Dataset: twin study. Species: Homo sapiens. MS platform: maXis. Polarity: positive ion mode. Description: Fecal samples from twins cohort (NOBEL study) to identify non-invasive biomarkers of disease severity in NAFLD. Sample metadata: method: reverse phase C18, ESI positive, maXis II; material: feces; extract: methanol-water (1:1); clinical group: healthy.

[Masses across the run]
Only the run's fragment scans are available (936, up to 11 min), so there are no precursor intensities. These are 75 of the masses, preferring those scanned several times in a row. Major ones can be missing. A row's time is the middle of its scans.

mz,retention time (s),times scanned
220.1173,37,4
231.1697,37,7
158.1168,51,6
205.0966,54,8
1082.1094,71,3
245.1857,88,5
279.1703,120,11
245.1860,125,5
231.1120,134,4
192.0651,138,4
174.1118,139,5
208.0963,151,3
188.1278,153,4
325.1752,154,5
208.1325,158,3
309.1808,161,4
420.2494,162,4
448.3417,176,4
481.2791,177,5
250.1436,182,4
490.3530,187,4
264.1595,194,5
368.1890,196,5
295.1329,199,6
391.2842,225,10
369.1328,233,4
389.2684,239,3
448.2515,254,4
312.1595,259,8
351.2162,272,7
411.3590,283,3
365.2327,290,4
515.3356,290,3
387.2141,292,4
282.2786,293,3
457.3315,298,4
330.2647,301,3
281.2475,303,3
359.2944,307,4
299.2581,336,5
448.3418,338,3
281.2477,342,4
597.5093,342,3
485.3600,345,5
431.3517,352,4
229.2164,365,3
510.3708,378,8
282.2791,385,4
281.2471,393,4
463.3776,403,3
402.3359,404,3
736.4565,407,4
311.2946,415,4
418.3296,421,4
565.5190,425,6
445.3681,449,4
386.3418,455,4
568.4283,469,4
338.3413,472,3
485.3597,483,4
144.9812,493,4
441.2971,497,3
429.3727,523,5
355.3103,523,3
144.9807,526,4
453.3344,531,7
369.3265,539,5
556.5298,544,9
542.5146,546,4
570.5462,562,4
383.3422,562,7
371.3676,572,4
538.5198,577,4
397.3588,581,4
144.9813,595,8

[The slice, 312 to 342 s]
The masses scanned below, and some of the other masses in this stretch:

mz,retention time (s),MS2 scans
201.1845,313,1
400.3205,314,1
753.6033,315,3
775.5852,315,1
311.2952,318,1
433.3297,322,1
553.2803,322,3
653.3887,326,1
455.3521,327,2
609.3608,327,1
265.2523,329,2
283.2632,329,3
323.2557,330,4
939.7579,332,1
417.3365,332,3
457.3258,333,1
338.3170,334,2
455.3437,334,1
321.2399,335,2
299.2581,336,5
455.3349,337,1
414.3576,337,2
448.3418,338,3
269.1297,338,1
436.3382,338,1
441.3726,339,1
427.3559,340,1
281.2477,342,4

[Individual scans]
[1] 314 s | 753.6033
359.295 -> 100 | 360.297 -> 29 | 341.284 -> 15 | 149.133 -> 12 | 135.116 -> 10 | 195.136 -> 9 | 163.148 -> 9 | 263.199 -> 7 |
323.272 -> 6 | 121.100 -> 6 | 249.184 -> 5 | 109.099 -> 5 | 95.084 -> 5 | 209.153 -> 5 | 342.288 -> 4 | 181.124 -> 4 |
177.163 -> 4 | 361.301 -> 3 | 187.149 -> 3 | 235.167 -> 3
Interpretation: Ion formula C48H81O6+; adduct and structure open. Likely class: Steroids and steroid derivatives.
Fragment ions:
359.295 = C24H39O2+
341.284 = C24H37O+
323.272 = C24H35+
263.199 = C17H27O2+
249.184 = C16H25O2+
209.153 = C13H21O2+
195.136 = C12H19O2+
163.148 = C12H19+
149.133 = C11H17+
135.116 = C10H15+
121.100 = C9H13+

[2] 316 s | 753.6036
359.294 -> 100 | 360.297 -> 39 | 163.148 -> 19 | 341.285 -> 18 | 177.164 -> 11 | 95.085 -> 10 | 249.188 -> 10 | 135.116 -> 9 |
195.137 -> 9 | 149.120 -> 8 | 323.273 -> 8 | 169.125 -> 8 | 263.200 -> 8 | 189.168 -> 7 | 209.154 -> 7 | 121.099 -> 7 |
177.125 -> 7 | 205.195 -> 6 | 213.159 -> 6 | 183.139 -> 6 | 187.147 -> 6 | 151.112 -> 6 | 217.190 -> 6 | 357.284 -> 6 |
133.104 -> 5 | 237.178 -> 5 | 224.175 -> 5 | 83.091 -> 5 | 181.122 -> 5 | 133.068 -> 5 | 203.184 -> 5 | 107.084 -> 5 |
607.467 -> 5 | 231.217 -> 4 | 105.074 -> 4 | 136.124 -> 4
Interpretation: Ion formula C48H81O6+; adduct and structure open. Likely class: Steroids and steroid derivatives.
Fragment ions:
607.467 = C40H63O4+
359.294 = C24H39O2+
341.285 = C24H37O+
323.273 = C24H35+
263.200 = C17H27O2+
209.154 = C13H21O2+
205.195 = C15H25+
195.137 = C12H19O2+
187.147 = C14H19+
181.122 = C11H17O2+
177.164 = C13H21+
163.148 = C12H19+
151.112 = C10H15O+
135.116 = C10H15+
95.085 = C7H11+

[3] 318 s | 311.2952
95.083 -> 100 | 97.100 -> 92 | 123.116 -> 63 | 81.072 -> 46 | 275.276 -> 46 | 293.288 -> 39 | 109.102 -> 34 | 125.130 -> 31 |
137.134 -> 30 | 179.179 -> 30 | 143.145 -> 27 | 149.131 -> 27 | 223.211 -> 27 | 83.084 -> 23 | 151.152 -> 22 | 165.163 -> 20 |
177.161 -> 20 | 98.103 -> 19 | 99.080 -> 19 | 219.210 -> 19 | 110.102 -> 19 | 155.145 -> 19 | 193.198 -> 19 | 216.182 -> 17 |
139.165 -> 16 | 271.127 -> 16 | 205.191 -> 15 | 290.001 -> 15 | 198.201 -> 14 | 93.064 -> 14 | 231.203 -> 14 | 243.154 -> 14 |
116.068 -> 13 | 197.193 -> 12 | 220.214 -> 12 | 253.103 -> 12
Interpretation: By mass alone: 165.163 C12H21+, 123.116 C9H15+, 97.100 C7H13+, 83.084 C6H11+.

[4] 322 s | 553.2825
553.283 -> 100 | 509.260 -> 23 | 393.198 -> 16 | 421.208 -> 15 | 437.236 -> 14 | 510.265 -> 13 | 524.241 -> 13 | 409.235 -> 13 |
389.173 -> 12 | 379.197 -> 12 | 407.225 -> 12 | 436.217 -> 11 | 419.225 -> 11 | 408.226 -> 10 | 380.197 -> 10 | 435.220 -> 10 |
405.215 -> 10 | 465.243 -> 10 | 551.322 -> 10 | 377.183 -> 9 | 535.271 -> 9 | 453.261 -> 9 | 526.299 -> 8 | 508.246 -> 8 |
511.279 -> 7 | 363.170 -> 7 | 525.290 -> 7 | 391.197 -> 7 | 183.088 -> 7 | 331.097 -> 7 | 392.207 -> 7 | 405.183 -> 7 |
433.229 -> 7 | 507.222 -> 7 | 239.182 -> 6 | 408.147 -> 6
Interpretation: Best formula C31H33FN8O as [M+H]+; not identified further.
Fragment ions:
553.283 = precursor
535.271 = C31H32FN8+ (H2O lost)
524.241 = C29H29FN8O+•
453.261 = C29H33N4O+
419.225 = C25H28FN4O+
409.235 = C27H29N4+
408.147 = C26H19FN3O+
407.225 = C24H28FN4O+
405.215 = C21H25N8O+
392.207 = C20H24N8O+•
391.197 = C20H23N8O+
389.173 = C26H21N4+
379.197 = C19H23N8O+
377.183 = C19H21N8O+
363.170 = C20H20FN6+

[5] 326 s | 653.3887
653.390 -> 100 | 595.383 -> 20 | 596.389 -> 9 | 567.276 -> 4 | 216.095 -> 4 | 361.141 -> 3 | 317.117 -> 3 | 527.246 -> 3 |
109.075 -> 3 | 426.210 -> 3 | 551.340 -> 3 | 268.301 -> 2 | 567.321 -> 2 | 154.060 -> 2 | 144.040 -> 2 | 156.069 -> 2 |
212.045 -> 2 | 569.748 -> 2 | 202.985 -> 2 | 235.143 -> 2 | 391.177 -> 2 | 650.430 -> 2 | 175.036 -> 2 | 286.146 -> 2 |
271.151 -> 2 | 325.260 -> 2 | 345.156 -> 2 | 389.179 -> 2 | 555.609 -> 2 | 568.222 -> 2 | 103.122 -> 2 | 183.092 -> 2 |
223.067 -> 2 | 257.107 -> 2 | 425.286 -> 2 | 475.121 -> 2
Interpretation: Ion formula probably C33H58NaO11+. This ion alone may not settle the call.
Fragment ions:
653.390 = precursor
567.276 = C27H44NaO11+ (C6H14 lost)
527.246 = C24H40NaO11+
317.117 = C21H17O3+
271.151 = C12H24NaO5+
212.045 = C13H8O3+•
175.036 = C8H8NaO3+

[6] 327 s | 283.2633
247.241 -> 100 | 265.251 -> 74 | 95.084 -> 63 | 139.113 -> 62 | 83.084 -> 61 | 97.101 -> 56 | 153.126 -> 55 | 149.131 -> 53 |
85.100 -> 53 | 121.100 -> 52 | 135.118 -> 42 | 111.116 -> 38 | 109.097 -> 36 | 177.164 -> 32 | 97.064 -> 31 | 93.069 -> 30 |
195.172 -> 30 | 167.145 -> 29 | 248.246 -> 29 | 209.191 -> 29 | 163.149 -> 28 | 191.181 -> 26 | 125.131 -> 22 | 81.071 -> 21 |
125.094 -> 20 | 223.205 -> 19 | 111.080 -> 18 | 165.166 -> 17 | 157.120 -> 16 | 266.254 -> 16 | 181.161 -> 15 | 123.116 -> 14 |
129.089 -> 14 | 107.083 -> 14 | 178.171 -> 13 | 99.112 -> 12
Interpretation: Ion formula C18H35O2+; adduct and structure open.
Fragment ions:
265.251 = C18H33O+ (H2O lost)
247.241 = C18H31+ (2 H2O lost)
223.205 = C15H27O+ (C3H8O lost)
195.172 = C13H23O+ (C5H12O lost)
153.126 = C10H17O+
149.131 = C11H17+
123.116 = C9H15+
121.100 = C9H13+
111.116 = C8H15+
111.080 = C7H11O+
97.101 = C7H13+
97.064 = C6H9O+
95.084 = C7H11+
93.069 = C7H9+
85.100 = C6H13+

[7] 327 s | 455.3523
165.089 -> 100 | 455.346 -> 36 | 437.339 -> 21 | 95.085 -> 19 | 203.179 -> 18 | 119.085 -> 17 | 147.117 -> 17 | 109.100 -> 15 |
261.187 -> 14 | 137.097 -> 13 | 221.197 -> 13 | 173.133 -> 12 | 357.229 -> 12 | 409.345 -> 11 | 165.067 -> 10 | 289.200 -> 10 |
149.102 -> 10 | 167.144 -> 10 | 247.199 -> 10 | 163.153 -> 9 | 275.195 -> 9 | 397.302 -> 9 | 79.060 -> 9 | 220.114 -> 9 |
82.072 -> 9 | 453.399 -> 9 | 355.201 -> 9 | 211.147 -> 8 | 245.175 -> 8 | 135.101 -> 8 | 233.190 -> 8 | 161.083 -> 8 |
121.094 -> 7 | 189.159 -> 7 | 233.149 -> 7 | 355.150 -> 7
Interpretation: Ion formula C30H47O3+; adduct and structure open. A better scan would help confirm this.

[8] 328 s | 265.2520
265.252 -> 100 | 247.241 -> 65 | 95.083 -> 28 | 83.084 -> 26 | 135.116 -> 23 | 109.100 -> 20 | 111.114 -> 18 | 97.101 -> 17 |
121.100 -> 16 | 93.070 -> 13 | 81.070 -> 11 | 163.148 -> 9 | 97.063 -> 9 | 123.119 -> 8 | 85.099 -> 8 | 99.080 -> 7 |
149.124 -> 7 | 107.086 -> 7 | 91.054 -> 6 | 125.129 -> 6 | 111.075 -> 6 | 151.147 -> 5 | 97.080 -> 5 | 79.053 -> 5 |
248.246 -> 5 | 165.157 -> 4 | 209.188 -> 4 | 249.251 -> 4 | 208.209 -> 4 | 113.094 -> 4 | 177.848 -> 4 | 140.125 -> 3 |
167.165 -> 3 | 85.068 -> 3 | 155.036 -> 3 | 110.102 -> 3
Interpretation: Ion formula C18H33O+; adduct and structure open. Likely class: Fatty Acyls.
Fragment ions:
265.252 = precursor
247.241 = C18H31+ (H2O lost)
209.188 = C14H25O+ (C4H8 lost)
163.148 = C12H19+
151.147 = C11H19+
135.116 = C10H15+
121.100 = C9H13+
109.100 = C8H13+
107.086 = C8H11+
99.080 = C6H11O+
97.101 = C7H13+
93.070 = C7H9+
91.054 = C7H7+
81.070 = C6H9+
79.053 = C6H7+

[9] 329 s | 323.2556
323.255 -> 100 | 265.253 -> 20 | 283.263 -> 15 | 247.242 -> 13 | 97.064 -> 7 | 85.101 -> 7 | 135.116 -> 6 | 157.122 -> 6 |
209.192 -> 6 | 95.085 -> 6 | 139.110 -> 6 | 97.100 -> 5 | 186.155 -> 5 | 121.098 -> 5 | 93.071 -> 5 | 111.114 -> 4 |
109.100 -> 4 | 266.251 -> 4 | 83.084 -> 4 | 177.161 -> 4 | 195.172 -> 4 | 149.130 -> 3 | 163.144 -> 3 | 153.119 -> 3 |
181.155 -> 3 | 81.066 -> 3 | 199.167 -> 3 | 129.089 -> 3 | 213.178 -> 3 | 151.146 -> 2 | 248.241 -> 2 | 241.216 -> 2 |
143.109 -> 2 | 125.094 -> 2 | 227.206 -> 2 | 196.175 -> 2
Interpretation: Ion formula probably C18H36NaO3+.
Fragment ions:
323.255 = precursor
283.263 = C18H35O2+ (HNaO lost)
265.253 = C18H33O+
247.242 = C18H31+
241.216 = C15H29O2+ (C3H7NaO lost)
195.172 = C11H24NaO+
181.155 = C10H22NaO+
157.122 = C9H17O2+
139.110 = C9H15O+
135.116 = C10H15+
125.094 = C6H14NaO+
109.100 = C8H13+
97.100 = C7H13+
97.064 = C6H9O+
95.085 = C7H11+
85.101 = C6H13+

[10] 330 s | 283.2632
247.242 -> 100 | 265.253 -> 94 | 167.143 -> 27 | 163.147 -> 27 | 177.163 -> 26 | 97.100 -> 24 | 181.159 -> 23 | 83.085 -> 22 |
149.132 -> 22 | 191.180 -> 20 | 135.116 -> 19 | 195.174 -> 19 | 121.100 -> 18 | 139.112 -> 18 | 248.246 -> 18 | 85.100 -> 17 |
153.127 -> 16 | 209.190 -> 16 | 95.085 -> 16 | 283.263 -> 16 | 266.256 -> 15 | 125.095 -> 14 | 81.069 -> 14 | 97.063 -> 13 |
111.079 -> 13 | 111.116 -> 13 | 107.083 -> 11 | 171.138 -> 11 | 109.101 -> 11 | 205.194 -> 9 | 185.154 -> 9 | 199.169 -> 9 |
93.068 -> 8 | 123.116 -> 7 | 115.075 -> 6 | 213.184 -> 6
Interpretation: Ion formula C18H35O2+; adduct and structure open.
Fragment ions:
283.263 = precursor
265.253 = C18H33O+ (H2O lost)
247.242 = C18H31+ (2 H2O lost)
213.184 = C13H25O2+ (C5H10 lost)
209.190 = C14H25O+ (C4H10O lost)
205.194 = C15H25+
199.169 = C12H23O2+ (C6H12 lost)
195.174 = C13H23O+ (C5H12O lost)
185.154 = C11H21O2+ (C7H14 lost)
181.159 = C12H21O+
171.138 = C10H19O2+
167.143 = C11H19O+
153.127 = C10H17O+
149.132 = C11H17+
139.112 = C9H15O+
135.116 = C10H15+
125.095 = C8H13O+
123.116 = C9H15+
121.100 = C9H13+
115.075 = C6H11O2+
111.116 = C8H15+
111.079 = C7H11O+
109.101 = C8H13+
97.100 = C7H13+
97.063 = C6H9O+
95.085 = C7H11+
85.100 = C6H13+
83.085 = C6H11+
81.069 = C6H9+

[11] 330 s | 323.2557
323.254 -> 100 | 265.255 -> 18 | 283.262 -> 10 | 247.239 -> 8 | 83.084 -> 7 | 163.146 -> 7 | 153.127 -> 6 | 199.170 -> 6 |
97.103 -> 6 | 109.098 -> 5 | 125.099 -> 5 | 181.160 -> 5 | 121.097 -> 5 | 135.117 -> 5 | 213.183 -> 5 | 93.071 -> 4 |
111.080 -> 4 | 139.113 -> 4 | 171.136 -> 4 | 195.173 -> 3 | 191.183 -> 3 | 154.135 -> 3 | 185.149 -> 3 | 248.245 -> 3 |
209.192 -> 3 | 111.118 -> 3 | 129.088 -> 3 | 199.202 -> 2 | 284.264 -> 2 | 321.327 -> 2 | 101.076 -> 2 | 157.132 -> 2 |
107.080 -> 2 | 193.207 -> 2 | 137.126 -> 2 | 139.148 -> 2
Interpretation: Ion formula probably C18H36NaO3+.

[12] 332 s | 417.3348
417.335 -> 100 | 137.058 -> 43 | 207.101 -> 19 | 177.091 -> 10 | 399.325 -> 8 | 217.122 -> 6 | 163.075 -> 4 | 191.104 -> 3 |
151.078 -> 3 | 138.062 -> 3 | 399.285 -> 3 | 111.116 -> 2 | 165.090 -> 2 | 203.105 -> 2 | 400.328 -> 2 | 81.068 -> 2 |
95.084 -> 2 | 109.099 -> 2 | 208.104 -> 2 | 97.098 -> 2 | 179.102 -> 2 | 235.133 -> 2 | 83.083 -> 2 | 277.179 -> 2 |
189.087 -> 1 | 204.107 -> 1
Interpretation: Ion formula C27H45O3+; adduct and structure open.
Fragment ions:
417.335 = precursor
399.325 = C27H43O2+ (H2O lost)
217.122 = C14H17O2+
207.101 = C12H15O3+
203.105 = C13H15O2+
177.091 = C11H13O2+
165.090 = C10H13O2+
163.075 = C10H11O2+
137.058 = C8H9O2+
111.116 = C8H15+

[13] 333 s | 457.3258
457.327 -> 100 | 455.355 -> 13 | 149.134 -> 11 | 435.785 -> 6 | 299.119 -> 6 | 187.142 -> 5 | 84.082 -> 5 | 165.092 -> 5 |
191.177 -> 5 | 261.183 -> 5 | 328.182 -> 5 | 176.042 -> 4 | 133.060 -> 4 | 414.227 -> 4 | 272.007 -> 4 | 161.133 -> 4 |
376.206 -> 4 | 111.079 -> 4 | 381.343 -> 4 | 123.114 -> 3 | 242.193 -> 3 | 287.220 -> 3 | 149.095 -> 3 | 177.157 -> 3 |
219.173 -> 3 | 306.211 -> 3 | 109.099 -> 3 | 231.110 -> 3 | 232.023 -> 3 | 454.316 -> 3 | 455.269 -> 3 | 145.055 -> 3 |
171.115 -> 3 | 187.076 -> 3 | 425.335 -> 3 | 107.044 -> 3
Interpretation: By mass alone: 161.133 C12H17+.

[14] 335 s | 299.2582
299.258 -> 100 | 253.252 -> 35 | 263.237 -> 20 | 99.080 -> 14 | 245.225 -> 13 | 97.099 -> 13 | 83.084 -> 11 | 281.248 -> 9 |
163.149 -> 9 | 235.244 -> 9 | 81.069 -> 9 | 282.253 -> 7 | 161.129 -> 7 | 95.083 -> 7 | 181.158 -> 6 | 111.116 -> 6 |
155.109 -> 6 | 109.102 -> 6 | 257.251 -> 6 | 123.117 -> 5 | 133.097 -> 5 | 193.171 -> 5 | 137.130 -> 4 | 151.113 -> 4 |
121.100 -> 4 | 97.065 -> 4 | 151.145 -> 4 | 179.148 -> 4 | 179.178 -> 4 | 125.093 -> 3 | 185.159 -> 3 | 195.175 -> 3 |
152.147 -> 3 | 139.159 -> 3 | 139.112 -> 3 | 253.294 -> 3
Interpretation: Ion formula C18H35O3+; adduct and structure open.
Fragment ions:
299.258 = precursor
281.248 = C18H33O2+ (H2O lost)
263.237 = C18H31O+ (2 H2O lost)
253.252 = C17H33O+ (CH2O2 lost)
245.225 = C18H29+ (3 H2O lost)
181.158 = C12H21O+
179.178 = C13H23+
139.112 = C9H15O+
123.117 = C9H15+
121.100 = C9H13+
111.116 = C8H15+
99.080 = C6H11O+
97.065 = C6H9O+
83.084 = C6H11+
81.069 = C6H9+

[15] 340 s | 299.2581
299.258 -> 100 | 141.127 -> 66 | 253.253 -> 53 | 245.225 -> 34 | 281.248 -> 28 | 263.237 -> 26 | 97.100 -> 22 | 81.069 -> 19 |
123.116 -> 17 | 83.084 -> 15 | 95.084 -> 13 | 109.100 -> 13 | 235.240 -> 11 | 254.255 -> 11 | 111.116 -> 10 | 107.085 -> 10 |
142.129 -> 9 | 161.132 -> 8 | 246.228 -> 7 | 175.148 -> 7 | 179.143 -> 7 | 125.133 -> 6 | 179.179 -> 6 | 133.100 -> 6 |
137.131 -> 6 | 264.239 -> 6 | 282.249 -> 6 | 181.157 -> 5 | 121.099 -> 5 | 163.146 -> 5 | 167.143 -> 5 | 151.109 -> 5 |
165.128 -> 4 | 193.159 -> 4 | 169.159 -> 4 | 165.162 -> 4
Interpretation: Ion formula C18H35O3+; adduct and structure open. Likely class: Fatty Acyls.
Fragment ions:
299.258 = precursor
281.248 = C18H33O2+ (H2O lost)
263.237 = C18H31O+ (2 H2O lost)
253.253 = C17H33O+ (CH2O2 lost)
245.225 = C18H29+ (3 H2O lost)
235.240 = C17H31+ (CH2O2 + H2O lost)
179.179 = C13H23+
169.159 = C11H21O+
167.143 = C11H19O+
161.132 = C12H17+
141.127 = C9H17O+
133.100 = C10H13+
125.133 = C9H17+
123.116 = C9H15+
111.116 = C8H15+
109.100 = C8H13+
107.085 = C8H11+
97.100 = C7H13+
81.069 = C6H9+

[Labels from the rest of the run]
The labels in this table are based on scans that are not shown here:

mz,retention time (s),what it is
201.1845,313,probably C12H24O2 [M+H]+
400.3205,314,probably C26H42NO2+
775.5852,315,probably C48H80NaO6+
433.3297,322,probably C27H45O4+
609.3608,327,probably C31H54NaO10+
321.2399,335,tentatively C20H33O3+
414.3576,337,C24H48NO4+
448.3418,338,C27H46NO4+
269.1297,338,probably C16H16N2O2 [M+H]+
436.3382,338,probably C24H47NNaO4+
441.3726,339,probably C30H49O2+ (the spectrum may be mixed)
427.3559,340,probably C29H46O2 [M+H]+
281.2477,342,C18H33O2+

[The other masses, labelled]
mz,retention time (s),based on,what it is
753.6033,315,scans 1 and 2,C48H81O6+
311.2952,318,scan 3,unknown
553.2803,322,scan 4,probably C31H33FN8O [M+H]+
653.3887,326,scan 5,tentatively C33H58NaO11+
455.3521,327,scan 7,probably C30H47O3+
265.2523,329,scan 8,C18H33O+
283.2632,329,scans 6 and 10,C18H35O2+
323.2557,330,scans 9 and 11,tentatively C18H36NaO3+
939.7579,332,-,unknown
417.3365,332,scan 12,C27H45O3+
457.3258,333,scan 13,unknown
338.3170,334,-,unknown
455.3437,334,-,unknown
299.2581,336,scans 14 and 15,C18H35O3+
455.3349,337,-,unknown